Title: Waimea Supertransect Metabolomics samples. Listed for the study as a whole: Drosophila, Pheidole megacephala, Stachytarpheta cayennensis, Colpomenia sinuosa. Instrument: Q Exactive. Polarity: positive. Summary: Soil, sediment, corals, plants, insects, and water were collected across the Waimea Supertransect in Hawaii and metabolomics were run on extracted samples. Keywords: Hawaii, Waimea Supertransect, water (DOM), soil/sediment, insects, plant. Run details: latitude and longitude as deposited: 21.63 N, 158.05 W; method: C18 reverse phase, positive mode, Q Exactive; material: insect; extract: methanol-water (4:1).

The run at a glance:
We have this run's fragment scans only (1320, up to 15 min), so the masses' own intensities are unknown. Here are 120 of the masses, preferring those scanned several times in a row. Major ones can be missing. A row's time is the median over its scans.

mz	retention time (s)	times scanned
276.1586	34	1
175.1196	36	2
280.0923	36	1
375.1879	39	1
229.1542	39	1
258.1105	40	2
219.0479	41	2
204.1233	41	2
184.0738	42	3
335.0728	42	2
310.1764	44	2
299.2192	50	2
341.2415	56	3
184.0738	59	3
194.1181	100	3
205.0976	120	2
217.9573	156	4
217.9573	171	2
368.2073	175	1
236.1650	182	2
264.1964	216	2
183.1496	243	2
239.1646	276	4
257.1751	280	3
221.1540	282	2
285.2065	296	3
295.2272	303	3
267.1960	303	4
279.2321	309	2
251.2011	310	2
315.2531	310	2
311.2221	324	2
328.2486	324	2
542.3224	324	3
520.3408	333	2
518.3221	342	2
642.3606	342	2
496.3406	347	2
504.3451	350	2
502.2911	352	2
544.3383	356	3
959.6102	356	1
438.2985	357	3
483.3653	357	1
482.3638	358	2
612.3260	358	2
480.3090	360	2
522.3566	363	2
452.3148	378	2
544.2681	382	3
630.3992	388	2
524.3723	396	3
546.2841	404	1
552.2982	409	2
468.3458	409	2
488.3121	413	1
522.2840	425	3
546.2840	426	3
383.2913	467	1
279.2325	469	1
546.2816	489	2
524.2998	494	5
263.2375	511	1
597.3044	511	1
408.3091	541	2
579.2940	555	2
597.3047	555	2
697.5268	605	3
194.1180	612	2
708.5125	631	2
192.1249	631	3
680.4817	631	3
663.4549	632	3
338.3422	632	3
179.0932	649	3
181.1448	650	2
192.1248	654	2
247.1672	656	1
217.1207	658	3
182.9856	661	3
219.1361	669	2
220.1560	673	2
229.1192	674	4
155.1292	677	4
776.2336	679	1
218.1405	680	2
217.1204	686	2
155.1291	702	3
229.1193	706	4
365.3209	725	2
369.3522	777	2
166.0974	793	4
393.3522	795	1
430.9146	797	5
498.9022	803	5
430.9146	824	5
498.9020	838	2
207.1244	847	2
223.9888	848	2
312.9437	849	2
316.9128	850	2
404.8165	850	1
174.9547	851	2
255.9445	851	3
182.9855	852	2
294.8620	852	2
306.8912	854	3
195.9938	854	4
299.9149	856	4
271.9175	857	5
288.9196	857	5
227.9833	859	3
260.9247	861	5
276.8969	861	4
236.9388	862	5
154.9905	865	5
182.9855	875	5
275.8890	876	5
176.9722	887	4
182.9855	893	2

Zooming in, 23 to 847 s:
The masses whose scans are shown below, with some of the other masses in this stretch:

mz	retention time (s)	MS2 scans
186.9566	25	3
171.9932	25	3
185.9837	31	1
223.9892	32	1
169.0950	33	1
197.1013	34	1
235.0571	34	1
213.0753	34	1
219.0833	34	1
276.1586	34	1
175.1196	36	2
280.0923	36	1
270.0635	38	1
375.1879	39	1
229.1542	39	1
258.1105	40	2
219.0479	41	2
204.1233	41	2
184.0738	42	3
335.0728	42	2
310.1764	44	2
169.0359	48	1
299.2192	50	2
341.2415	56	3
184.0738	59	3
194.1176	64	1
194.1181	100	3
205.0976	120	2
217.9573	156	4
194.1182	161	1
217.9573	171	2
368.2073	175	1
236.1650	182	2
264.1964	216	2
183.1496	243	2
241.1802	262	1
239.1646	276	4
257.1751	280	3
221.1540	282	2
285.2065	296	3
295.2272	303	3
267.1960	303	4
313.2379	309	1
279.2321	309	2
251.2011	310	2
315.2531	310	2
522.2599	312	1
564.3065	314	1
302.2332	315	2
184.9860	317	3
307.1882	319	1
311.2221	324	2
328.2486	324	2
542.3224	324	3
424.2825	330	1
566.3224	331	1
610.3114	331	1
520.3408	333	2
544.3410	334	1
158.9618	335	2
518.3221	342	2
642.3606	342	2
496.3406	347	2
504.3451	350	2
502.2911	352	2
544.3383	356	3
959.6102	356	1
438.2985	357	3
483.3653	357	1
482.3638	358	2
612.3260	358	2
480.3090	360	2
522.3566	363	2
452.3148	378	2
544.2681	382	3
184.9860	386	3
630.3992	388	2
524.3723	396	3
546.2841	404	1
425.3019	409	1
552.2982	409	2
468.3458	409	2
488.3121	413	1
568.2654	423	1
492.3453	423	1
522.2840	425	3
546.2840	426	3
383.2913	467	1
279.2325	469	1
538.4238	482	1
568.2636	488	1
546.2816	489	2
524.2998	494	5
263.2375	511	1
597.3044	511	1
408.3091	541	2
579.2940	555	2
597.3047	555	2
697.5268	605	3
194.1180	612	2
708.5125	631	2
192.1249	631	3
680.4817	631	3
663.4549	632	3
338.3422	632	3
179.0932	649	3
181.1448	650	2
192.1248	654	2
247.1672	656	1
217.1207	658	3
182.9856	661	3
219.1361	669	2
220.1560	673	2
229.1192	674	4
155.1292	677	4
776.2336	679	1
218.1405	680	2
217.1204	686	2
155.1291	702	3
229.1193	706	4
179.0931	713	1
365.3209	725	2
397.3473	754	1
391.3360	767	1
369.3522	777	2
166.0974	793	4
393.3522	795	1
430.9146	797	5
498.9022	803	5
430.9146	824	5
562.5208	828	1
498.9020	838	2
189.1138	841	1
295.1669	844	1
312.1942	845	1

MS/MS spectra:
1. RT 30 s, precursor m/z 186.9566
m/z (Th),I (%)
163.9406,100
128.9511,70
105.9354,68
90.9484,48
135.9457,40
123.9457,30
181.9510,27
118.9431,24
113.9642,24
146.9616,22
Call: Reads as inorganic or metal-containing ion.

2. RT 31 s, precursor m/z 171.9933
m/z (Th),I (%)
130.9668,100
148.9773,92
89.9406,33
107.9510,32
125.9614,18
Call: Reads as inorganic or metal-containing ion.

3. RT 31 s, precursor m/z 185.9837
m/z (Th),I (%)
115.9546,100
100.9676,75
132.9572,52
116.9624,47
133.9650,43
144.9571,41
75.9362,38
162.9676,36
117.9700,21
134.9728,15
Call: Reads as inorganic or metal-containing ion.

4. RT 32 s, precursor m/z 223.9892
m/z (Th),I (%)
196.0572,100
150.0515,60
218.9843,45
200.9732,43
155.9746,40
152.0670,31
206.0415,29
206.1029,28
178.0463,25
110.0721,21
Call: Reads as inorganic or metal-containing ion. This scan alone may not settle the call.

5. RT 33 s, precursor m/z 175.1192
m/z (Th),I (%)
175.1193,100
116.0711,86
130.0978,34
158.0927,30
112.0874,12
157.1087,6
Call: Losses from the precursor: NH3 to 158.0927, CH3NO to 130.0978. Peaks explained: 130.0978 C5H12N3O+, 116.0711 C5H10NO2+. [M+H]+ of C6H14N4O2, probably Arginine, NC(N)=NCCCC(N)C(=O)O. Likely class: Carboxylic acids and derivatives.
Structure candidates for C6H14N4O2 [M+H]+, most likely first:
  Arginine, NC(N)=NCCCC(N)C(=O)O 89%
  something else 11%

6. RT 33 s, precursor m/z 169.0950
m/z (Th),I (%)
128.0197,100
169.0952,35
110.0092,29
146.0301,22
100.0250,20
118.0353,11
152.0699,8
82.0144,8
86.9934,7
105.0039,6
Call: Probably not a sample metabolite as such: magnesium adduct ion, MgC7H15NO2+.

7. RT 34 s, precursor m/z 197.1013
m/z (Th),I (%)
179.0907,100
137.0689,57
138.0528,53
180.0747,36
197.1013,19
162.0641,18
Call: Appears at about the same time as scan 5, and together they fit one molecule, C6H14N4O2, as [M+H]+ there and [M+Na]+ here. C6H14N4O2, seen as [M+Na]+. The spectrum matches Arginine, N=C(N)NCCCC(N)C(=O)O (MSI level 2). Regioisomers cannot be ruled out by MS2. Belongs to Carboxylic acids and derivatives.

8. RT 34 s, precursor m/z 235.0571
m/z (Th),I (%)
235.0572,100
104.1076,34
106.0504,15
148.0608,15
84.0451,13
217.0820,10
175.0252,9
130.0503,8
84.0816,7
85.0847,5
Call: The ion is C6H13KN4NaO2+. This ion alone may not settle the call.

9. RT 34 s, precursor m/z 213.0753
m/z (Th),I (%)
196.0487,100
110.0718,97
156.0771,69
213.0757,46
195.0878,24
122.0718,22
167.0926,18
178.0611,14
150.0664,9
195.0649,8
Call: Appears at about the same time as scan 5, and together they fit one molecule, C6H14N4O2, as [M+H]+ there and [M+K]+ here. Losses from the precursor: NH3 to 196.0487. Tentatively Arginine, NC(N)=NCCCC(N)C(=O)O (C6H14N4O2, [M+K]+). This ion alone may not settle the call.

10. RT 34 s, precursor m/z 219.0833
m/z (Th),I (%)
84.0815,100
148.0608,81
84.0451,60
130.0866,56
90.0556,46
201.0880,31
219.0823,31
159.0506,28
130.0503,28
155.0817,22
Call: Elutes with scan 5, and together they fit one molecule, C6H14N4O2, as [M+H]+ there and [M+2Na-H]+ here. From this scan alone: Formula: undetermined. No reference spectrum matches.

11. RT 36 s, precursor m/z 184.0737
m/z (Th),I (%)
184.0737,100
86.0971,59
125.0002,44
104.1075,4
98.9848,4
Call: Fragments: 125.0002 C2H6O4P+, 104.1075 C5H14NO+, 98.9848 H4O4P+, 86.0971 C5H12N+. Phosphocholine, C[N+](C)(C)CCOP(=O)([O-])O; C5H15NO4P, [M]+. No standard was run.
Structure candidates for C5H14NO4P [M]+, most likely first:
  Phosphocholine, C[N+](C)(C)CCOP(=O)([O-])O 96%
  something else 4%

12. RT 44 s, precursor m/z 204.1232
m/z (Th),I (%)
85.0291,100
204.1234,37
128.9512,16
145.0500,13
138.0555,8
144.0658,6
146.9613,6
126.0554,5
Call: Assigned product ions: 145.0500 C6H9O4+, 144.0658 C6H10NO3+, 138.0555 C7H8NO2+, 85.0291 C4H5O2+. Acetylcarnitine, CC(=O)OC(CC(=O)O)C[N+](C)(C)C; C9H18NO4, [M]+. No standard was run.
Structure candidates for C9H18NO4 [M]+, most likely first:
  Acetylcarnitine, CC(=O)OC(CC(=O)O)C[N+](C)(C)C 94%
  something else 6%

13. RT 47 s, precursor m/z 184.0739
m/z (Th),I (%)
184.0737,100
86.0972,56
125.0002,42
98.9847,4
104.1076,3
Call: Fragments: 125.0002 C2H6O4P+, 98.9847 H4O4P+, 86.0972 C5H12N+. Phosphocholine, C[N+](C)(C)CCOP(=O)([O-])O; C5H15NO4P, [M]+. No standard was run.
Structure candidates for C5H14NO4P [M]+, most likely first:
  Phosphocholine, C[N+](C)(C)CCOP(=O)([O-])O 96%
  something else 4%

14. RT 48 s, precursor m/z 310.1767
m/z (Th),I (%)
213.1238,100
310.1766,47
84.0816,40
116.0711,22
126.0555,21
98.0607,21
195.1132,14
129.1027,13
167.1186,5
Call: Fragments: 213.1238 C10H17N2O3+, 126.0555 C6H8NO2+, 116.0711 C5H10NO2+, 84.0816 C5H10N+. Ion C15H24N3O4+, likely [M+H]+ of C15H23N3O4; structure open.
Structure candidates for C15H23N3O4 [M+H]+, most likely first:
  Pro-Pro-Pro, O=C(O)C1CCCN1C(=O)C1CCCN1C(=O)C1CCCN1 48%
  H-Lys-Tyr-OH, NCCCCC(N)C(=O)NC(Cc1ccc(O)cc1)C(=O)O 3%
  something else 49%

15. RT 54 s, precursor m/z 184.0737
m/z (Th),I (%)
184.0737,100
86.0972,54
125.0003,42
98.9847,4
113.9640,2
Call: Assigned product ions: 125.0003 C2H6O4P+, 98.9847 H4O4P+, 86.0972 C5H12N+. Phosphocholine, C[N+](C)(C)CCOP(=O)([O-])O; C5H15NO4P, [M]+. No standard was run.
Structure candidates for C5H14NO4P [M]+, most likely first:
  Phosphocholine, C[N+](C)(C)CCOP(=O)([O-])O 95%
  something else 5%

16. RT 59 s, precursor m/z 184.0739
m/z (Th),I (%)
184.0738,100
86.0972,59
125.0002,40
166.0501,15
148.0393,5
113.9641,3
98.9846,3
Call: Losses: C3H9N (trimethylamine) to 125.0002, H3O4P (phosphoric acid) to 86.0972. Level 2: Phosphocholine | C5H15NO4P | [M]+ | C(C[N+](C)(C)C)OP(=O)(O)O. (Organonitrogen compounds)

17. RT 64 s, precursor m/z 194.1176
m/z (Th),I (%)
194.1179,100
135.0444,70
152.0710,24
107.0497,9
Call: Assigned ions: 152.0710 C8H10NO2+, 135.0444 C8H7O2+, 107.0497 C7H7O+. The ion is C11H16NO2+.

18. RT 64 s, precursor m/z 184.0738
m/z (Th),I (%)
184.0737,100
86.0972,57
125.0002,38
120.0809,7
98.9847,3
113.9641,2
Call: Peaks explained: 125.0002 C2H6O4P+, 98.9847 H4O4P+, 86.0972 C5H12N+. Phosphocholine, C[N+](C)(C)CCOP(=O)([O-])O; C5H15NO4P, [M]+. No standard was run.
Structure candidates for C5H14NO4P [M]+, most likely first:
  Phosphocholine, C[N+](C)(C)CCOP(=O)([O-])O 94%
  something else 6%

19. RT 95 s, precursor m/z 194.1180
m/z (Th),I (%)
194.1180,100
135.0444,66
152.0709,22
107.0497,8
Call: Peaks explained: 152.0709 C8H10NO2+, 135.0444 C8H7O2+, 107.0497 C7H7O+. The ion is C11H16NO2+.
Structure candidates for C11H16NO2 [M]+, most likely first:
  (4-carboxyphenyl)methyl-trimethylazanium, C[N+](C)(C)Cc1ccc(C(=O)O)cc1 15%
  C[N+](C)(C)CC(=O)c1ccc(O)cc1 (in silico) 7%
  something else 78%

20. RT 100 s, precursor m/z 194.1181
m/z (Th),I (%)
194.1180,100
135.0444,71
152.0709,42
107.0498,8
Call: Assigned product ions: 152.0709 C8H10NO2+, 135.0444 C8H7O2+, 107.0498 C7H7O+. The ion is C11H16NO2+.
Structure candidates, most likely first:
  isoproterenol, CC(C)NCC(O)c1ccc(O)c(O)c1 as [M+H-H2O]+ 14%
  2-phenyl-2-(propan-2-ylamino)acetic acid, CC(C)NC(C(=O)O)c1ccccc1 as [M+H]+ 6%
  (4-carboxyphenyl)methyl-trimethylazanium, C[N+](C)(C)Cc1ccc(C(=O)O)cc1 as [M]+ 5%
  2-phenyl-2-(propylamino)acetic acid, CCCNC(C(=O)O)c1ccccc1 as [M+H]+ 4%
  something else 71%

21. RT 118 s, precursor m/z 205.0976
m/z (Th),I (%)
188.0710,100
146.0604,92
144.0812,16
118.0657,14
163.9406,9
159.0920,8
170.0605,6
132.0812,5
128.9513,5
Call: Assigned product ions: 188.0710 C11H10NO2+, 170.0605 C11H8NO+, 159.0920 C10H11N2+, 146.0604 C9H8NO+, 144.0812 C10H10N+, 118.0657 C8H8N+. Tryptophan, C11H12N2O2, [M+H]+, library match (level 2). SMILES NC(Cc1c[nH]c2ccccc12)C(=O)O Ambiguous: O=C(O)CNCc1c[nH]c2ccccc12 fits too. Compound class: Organoheterocyclic compounds / Indoles and derivatives.

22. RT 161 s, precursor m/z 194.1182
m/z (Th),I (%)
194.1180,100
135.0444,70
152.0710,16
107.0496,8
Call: Fragments: 152.0710 C8H10NO2+, 135.0444 C8H7O2+, 107.0496 C7H7O+. Ion C11H16NO2+, likely [M+H]+ of C11H15NO2; structure open.
Structure candidates for C11H17NO3 [M+H-H2O]+, most likely first:
  isoproterenol, CC(C)NCC(O)c1ccc(O)c(O)c1 10%
  something else 90%

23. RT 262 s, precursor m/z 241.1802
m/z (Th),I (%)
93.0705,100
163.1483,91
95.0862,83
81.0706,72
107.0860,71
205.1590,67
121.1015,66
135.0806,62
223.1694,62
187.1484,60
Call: Fragment formulas: 163.1483 C12H19+, 95.0862 C7H11+, 93.0705 C7H9+. The ion is C14H25O3+.

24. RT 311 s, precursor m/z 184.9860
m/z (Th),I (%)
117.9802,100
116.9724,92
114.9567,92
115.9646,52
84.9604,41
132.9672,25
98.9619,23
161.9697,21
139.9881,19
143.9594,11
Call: Reads as inorganic or metal-containing ion.

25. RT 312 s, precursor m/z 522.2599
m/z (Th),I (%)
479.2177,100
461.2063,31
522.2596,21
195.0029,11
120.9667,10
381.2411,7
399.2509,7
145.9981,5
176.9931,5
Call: Fragments: 176.9931 C3H7NaO5P+, 145.9981 C2H6NNaO3P+. The ion is C25H42NNaO7P+.

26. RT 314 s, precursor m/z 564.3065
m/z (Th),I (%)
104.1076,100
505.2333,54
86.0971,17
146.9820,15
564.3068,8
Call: Losses from the precursor: C3H9N to 505.2333. Fragment formulas: 104.1076 C5H14NO+, 86.0971 C5H12N+. Tentatively the lipid LPC 20:5 (C28H48NO7P, [M+Na]+).

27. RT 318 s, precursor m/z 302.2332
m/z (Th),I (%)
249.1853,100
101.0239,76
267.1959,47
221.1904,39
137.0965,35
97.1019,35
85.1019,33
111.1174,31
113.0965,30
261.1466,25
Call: Losses from the precursor: H2O + NH3 to 267.1959. Peaks explained: 249.1853 C16H25O2+, 101.0239 C4H5O3+. Tentatively Koninginin A, CCCCCCC1OC23OC1CCC2C(O)CCC3O or a related isomer (C16H28O4, [M+NH4]+).
Structure candidates for C16H28O4 [M+NH4]+, most likely first:
  Koninginin A, CCCCCCC1OC23OC1CCC2C(O)CCC3O 27%
  something else 73%

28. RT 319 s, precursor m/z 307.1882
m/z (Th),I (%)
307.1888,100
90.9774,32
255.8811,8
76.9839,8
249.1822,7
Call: Appears at about the same time as scan 27, and the two masses fit one molecule, C16H28O4, as [M+NH4]+ there and [M+Na]+ here. The ion is then C16H28NaO4+.

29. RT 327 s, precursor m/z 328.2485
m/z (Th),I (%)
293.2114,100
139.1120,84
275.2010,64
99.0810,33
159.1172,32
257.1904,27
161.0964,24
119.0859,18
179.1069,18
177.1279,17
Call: Losses from the precursor: H2O + NH3 to 293.2114. Fragments: 257.1904 C18H25O+, 159.1172 C12H15+, 139.1120 C9H15O+, 99.0810 C6H11O+. Ion C18H34NO4+, likely [M+NH4]+ of C18H30O4; structure open.

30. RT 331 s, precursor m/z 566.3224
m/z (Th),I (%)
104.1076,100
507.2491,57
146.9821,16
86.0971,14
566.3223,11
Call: Peaks explained: 146.9821 C2H5NaO4P+, 104.1076 C5H14NO+, 86.0971 C5H12N+. Tentatively the lipid LPC 20:4 (C28H50NO7P, [M+Na]+).

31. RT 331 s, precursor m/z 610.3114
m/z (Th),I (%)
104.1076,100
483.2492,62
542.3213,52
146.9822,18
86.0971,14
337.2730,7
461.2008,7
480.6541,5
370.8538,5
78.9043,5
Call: Low-mass fragments fit 104.1076 C5H14NO+, 86.0971 C5H12N+. Formula: undetermined. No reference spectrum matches.

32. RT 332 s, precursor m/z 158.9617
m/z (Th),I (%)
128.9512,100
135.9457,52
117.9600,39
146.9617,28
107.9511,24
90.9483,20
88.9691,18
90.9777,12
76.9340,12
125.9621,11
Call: Reads as salt cluster ion.

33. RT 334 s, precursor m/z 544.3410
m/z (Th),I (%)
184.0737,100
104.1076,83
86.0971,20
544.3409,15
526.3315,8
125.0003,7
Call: Comes out with scan 30, and the two masses fit one molecule, C28H50NO7P, as [M+Na]+ there and [M+H]+ here. Assigned product ions: 526.3315 C28H49NO6P+, 184.0737 C5H15NO4P+, 104.1076 C5H14NO+, 86.0971 C5H12N+. Lipid: LPC 20:4 (C28H50NO7P, [M+H]+). Double-bond position and branching are not determined.

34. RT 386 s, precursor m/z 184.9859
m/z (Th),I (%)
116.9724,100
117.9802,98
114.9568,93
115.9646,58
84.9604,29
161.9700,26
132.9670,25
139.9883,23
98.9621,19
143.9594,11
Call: Reads as inorganic or metal-containing ion.

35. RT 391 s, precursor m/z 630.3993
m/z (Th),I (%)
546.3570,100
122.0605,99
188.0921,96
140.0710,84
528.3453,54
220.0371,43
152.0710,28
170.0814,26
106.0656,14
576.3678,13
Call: Low-mass fragments fit 152.0710 C8H10NO2+, 140.0710 C7H10NO2+, 122.0605 C7H8NO+, 106.0656 C7H8N+. Tentative formulas, best first: C34H57NNaO8+ 0.12. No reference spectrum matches.

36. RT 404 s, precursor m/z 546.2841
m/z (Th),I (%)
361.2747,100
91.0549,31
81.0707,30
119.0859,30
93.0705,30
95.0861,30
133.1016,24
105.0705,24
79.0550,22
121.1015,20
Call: Fragments: 361.2747 C23H37O3+, 91.0549 C7H7+. Tentatively the lipid LPS 20:4 (C26H44NO9P, [M+H]+).

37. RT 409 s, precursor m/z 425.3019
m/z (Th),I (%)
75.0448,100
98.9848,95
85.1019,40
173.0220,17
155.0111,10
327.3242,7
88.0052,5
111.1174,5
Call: Low-mass fragments fit 85.1019 C6H13+, 75.0448 C3H7O2+. Formula: undetermined. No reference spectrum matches.

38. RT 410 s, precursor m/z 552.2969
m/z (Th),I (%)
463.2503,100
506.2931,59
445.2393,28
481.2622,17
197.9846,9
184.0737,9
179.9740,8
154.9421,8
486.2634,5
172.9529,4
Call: Losses from the precursor: CH2O2 to 506.2931. Tentative formulas, best first: C27H47NNaO7S+ 0.48. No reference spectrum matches.

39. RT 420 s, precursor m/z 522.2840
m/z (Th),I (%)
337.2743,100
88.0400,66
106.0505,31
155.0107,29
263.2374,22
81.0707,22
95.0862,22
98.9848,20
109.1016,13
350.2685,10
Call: Fragment formulas: 106.0505 C3H8NO3+, 88.0400 C3H6NO2+. The ion is C24H45NO9P+. Likely class: Glycerophospholipids.

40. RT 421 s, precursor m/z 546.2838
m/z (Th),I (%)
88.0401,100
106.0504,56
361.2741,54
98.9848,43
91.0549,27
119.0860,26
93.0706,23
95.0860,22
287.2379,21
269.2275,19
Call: Fragments: 119.0860 C9H11+, 106.0504 C3H8NO3+, 98.9848 H4O4P+, 93.0706 C7H9+, 91.0549 C7H7+, 88.0401 C3H6NO2+. Tentatively the lipid LPS 20:4 (C26H44NO9P, [M+H]+).

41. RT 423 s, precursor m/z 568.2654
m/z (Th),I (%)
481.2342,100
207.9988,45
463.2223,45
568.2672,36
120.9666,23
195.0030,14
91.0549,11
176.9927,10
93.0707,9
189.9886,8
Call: Appears at about the same time as scan 40, and the two masses fit one molecule, C26H44NO9P, as [M+H]+ there and [M+Na]+ here. Assigned product ions: 481.2342 C23H39NaO7P+, 207.9988 C3H8NNaO6P+, 195.0030 C3H9NaO6P+, 91.0549 C7H7+. Likely the lipid LPS 20:4 (C26H44NO9P, [M+Na]+).

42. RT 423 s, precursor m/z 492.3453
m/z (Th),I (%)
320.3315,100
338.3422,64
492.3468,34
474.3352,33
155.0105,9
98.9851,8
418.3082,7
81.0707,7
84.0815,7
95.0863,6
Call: Losses from the precursor: H2O to 474.3352. Assigned ions: 474.3352 C25H49NO5P+, 155.0105 C3H8O5P+, 98.9851 H4O4P+. The ion is C25H51NO6P+.

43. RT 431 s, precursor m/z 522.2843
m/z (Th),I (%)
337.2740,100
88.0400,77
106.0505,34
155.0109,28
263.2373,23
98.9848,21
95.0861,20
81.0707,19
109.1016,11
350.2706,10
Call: Fragment formulas: 155.0109 C3H8O5P+, 106.0505 C3H8NO3+, 98.9848 H4O4P+, 95.0861 C7H11+, 88.0400 C3H6NO2+, 81.0707 C6H9+. The ion is C24H45NO9P+. Likely class: Glycerophospholipids.

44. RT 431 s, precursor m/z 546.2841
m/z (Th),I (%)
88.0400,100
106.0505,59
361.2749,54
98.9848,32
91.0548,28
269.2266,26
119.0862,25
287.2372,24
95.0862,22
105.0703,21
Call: Appears at about the same time as scan 41, and together they fit one molecule, C26H44NO9P, as [M+Na]+ there and [M+H]+ here. Tentatively the lipid LPS 20:4 (C26H44NO9P, [M+H]+).

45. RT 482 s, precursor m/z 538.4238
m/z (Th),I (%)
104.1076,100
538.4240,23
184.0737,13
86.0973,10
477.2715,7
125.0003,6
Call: Peaks explained: 184.0737 C5H15NO4P+, 125.0003 C2H6O4P+, 104.1076 C5H14NO+, 86.0973 C5H12N+. Ion C28H61NO6P+, likely [M+H]+ of C28H60NO6P; structure open. Likely class: Glycerophospholipids.

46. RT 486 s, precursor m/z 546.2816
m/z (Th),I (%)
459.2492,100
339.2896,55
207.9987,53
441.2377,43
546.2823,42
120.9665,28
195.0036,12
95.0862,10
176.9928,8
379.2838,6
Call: The ion is C24H46NNaO9P+.

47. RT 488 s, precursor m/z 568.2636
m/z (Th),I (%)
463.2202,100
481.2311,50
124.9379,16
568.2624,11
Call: Tentative formulas, best first: C34H38N3O3S+ 0.26. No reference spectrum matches.

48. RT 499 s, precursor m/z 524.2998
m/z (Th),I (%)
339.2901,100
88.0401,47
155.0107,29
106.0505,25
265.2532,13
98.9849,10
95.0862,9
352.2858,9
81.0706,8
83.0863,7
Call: Assigned ions: 339.2901 C21H39O3+, 265.2532 C18H33O+, 155.0107 C3H8O5P+, 106.0505 C3H8NO3+, 98.9849 H4O4P+, 88.0401 C3H6NO2+. Tentative: LPS 18:1 (C24H46NO9P, [M+H]+). Compound class: lysophosphatidylserine.

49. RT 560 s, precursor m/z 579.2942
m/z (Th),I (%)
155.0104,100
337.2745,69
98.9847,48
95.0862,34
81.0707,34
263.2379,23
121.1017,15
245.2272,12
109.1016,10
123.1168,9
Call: Fragments: 337.2745 C21H37O3+, 155.0104 C3H8O5P+, 98.9847 H4O4P+, 95.0862 C7H11+. Best ion formula, uncertain: C27H48O11P+. Likely class: Glycerophospholipids.

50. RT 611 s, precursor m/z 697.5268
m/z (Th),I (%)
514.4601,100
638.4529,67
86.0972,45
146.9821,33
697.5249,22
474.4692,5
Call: Peaks explained: 474.4692 C32H60NO+, 146.9821 C2H5NaO4P+, 86.0972 C5H12N+. The ion is C37H75N2NaO6P+.

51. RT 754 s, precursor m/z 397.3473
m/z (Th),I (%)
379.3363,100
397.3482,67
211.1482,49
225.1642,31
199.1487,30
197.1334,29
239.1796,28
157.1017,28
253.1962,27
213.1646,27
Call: Peaks explained: 225.1642 C17H21+, 211.1482 C16H19+, 199.1487 C15H19+. The ion is C28H45O+. Likely class: Steroids and steroid derivatives.

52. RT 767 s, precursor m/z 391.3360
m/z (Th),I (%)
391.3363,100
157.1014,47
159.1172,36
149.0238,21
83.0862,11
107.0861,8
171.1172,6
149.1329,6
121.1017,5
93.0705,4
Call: Low-mass fragments fit 171.1172 C13H15+, 159.1172 C12H15+, 149.0238 C8H5O3+, 107.0861 C8H11+, 83.0862 C6H11+. Formula: undetermined. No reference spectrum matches.

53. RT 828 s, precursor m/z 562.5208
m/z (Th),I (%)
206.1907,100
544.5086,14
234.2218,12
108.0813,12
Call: Assigned product ions: 206.1907 C14H24N+, 108.0813 C7H10N+. Tentatively the lipid Cer 36:3;O2 (C36H67NO3, [M+H]+).

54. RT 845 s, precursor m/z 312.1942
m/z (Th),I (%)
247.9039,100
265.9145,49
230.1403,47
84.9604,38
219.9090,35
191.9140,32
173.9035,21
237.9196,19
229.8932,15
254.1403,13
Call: Best ion formula, uncertain: C16H22N7+. This ion alone may not settle the call. Some main peaks are unassigned, so the spectrum may be mixed.

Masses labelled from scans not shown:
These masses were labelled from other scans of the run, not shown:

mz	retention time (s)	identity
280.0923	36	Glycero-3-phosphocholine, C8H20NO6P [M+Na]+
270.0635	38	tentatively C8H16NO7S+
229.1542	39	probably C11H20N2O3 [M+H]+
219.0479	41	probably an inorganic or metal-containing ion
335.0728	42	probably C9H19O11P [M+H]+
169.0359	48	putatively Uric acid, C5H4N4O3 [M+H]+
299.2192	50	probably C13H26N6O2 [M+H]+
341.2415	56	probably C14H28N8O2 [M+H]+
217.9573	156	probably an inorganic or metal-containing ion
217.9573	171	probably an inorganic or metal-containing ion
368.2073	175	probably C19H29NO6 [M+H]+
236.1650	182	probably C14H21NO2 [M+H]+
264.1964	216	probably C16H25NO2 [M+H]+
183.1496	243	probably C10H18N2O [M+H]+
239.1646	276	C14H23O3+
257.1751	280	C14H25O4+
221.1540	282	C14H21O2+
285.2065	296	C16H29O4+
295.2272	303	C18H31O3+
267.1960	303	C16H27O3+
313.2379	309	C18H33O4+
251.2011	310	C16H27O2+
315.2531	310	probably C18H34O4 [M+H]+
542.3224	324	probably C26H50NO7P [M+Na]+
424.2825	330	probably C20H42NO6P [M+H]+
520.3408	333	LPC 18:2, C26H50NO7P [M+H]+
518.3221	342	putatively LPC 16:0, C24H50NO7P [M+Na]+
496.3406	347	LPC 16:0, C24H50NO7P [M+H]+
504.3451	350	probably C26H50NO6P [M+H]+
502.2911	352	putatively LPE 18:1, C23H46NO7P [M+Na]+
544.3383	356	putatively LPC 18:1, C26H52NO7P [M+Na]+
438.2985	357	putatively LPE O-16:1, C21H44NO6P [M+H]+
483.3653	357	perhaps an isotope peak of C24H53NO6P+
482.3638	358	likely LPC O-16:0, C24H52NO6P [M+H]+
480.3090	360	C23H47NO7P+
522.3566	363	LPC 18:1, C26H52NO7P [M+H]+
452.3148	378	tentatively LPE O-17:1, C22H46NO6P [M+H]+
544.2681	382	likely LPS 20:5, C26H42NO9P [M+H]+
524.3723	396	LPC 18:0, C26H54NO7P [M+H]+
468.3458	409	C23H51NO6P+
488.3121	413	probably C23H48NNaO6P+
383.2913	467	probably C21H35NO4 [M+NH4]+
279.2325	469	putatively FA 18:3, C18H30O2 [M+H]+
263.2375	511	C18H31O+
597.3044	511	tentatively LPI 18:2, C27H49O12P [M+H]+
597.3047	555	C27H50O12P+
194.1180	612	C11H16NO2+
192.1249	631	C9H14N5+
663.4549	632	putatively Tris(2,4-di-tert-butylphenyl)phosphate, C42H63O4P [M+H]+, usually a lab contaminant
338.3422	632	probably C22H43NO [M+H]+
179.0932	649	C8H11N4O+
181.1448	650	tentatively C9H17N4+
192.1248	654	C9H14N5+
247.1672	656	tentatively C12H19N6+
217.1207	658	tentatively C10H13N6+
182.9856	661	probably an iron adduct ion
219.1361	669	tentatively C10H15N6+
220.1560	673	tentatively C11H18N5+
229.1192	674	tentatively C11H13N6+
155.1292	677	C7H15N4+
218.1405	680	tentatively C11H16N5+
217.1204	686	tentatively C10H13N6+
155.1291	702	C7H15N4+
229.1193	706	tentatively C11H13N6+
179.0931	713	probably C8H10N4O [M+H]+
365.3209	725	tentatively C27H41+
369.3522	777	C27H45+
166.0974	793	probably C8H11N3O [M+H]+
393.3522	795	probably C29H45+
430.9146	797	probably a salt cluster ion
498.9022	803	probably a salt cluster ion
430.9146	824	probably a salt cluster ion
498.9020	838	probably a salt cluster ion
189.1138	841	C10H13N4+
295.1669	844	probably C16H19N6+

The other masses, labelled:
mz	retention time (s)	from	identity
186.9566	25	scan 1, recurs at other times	probably an inorganic or metal-containing ion (perhaps background, or a peak's tail)
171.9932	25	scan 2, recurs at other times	probably an inorganic or metal-containing ion (perhaps background, or a peak's tail)
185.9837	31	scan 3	probably an inorganic or metal-containing ion
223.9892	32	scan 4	probably an inorganic or metal-containing ion
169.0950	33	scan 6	probably a magnesium adduct ion
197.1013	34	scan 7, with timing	probably [M+Na]+ of the molecule that gives 175.1196 (likely Arginine)
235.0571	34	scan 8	probably C6H13KN4NaO2+
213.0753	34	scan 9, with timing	probably [M+K]+ of the molecule that gives 175.1196 (likely Arginine)
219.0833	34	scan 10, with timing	probably [M+2Na-H]+ of the molecule that gives 175.1196 (likely Arginine)
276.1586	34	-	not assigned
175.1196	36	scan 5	likely Arginine, C6H14N4O2 [M+H]+
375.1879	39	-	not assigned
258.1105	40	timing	probably [M+H]+ of the molecule that gives 280.0923 (Glycero-3-phosphocholine)
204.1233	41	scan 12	Acetylcarnitine, C9H18NO4 [M]+
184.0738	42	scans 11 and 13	Phosphocholine, C5H15NO4P [M]+
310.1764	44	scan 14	probably C15H23N3O4 [M+H]+
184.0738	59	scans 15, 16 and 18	Phosphocholine, C5H15NO4P [M]+
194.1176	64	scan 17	C11H16NO2+
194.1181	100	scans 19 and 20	C11H16NO2+
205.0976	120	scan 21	putatively Tryptophan or an isomer, C11H12N2O2 [M+H]+
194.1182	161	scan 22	probably C11H15NO2 [M+H]+
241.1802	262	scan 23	C14H25O3+
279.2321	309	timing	probably [M+H-2H2O]+ of the molecule that gives 315.2531 (C18H34O4)
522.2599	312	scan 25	probably C25H42NNaO7P+
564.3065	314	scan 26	tentatively LPC 20:5, C28H48NO7P [M+Na]+
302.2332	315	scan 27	tentatively Koninginin A or an isomer, C16H28O4 [M+NH4]+
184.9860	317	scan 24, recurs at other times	probably an inorganic or metal-containing ion (perhaps background, or a peak's tail)
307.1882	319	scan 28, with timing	probably [M+Na]+ of the molecule that gives 302.2332 (tentatively Koninginin A or an isomer)
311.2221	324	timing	probably [M+H]+ of the molecule that gives 328.2486 (C18H30O4)
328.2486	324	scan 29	probably C18H30O4 [M+NH4]+
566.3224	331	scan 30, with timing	probably [M+Na]+ of the molecule that gives 544.3410 (LPC 20:4)
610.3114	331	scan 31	not assigned
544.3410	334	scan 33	LPC 20:4, C28H50NO7P [M+H]+
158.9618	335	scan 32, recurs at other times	probably a salt cluster ion (perhaps background, or a peak's tail)
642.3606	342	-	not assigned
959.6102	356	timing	probably [2M+H]+ of the molecule that gives 502.2911 (putatively LPE 18:1)
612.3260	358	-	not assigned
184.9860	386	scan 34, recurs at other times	probably an inorganic or metal-containing ion (perhaps background, or a peak's tail)
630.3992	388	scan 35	not assigned
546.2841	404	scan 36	tentatively LPS 20:4, C26H44NO9P [M+H]+
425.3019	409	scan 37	not assigned
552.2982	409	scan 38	not assigned
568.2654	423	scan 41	likely LPS 20:4, C26H44NO9P [M+Na]+
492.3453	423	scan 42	probably C25H51NO6P+
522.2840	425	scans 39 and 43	C24H45NO9P+
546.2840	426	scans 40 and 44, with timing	probably [M+H]+ of the molecule that gives 568.2654 (likely LPS 20:4)
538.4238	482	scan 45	probably C28H60NO6P [M+H]+
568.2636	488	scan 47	not assigned
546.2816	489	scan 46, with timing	probably [M+Na]+ of the molecule that gives 524.2998 (tentatively LPS 18:1 or an isomer)
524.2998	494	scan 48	tentatively LPS 18:1 or an isomer, C24H46NO9P [M+H]+
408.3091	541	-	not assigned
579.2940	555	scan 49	tentatively C27H48O11P+
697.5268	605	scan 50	probably C37H75N2NaO6P+
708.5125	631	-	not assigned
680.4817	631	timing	probably [M+NH4]+ of the molecule that gives 663.4549 (putatively Tris(2,4-di-tert-butylphenyl)phosphate), usually a lab contaminant
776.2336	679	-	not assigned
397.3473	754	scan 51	C28H45O+
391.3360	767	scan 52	not assigned
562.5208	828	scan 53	tentatively Cer 36:3;O2, C36H67NO3 [M+H]+
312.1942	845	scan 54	tentatively C16H22N7+ (the spectrum may be mixed)

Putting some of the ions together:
- At 36 s, 4 masses probably come from one molecule, likely Arginine (C6H14N4O2): 175.1196 [M+H]+, 197.1013 [M+Na]+, 213.0753 [M+K]+ and 219.0833 [M+2Na-H]+.
- At 36 s, 2 masses probably come from one molecule, Glycero-3-phosphocholine (C8H20NO6P): 280.0923 [M+Na]+ and 258.1105 [M+H]+.
- At 310 s, 2 masses probably come from one molecule, C18H34O4: 315.2531 [M+H]+ and 279.2321 [M+H-2H2O]+.
- At 315 s, 2 masses probably come from one molecule, tentatively Koninginin A or an isomer (C16H28O4): 302.2332 [M+NH4]+ and 307.1882 [M+Na]+.
- At 324 s, 2 masses probably come from one molecule, C18H30O4: 328.2486 [M+NH4]+ and 311.2221 [M+H]+.
- At 334 s, 2 masses probably come from one molecule, LPC 20:4 (C28H50NO7P): 544.3410 [M+H]+ and 566.3224 [M+Na]+.
- At 352 s, 2 masses probably come from one molecule, putatively LPE 18:1 (C23H46NO7P): 502.2911 [M+Na]+ and 959.6102 [2M+H]+.
- At 423 s, 2 masses probably come from one molecule, likely LPS 20:4 (C26H44NO9P): 568.2654 [M+Na]+ and 546.2840 [M+H]+.
- At 494 s, 2 masses probably come from one molecule, tentatively LPS 18:1 or an isomer (C24H46NO9P): 524.2998 [M+H]+ and 546.2816 [M+Na]+.
- At 632 s, 2 masses probably come from one molecule, putatively Tris(2,4-di-tert-butylphenyl)phosphate (C42H63O4P), usually a lab contaminant: 663.4549 [M+H]+ and 680.4817 [M+NH4]+.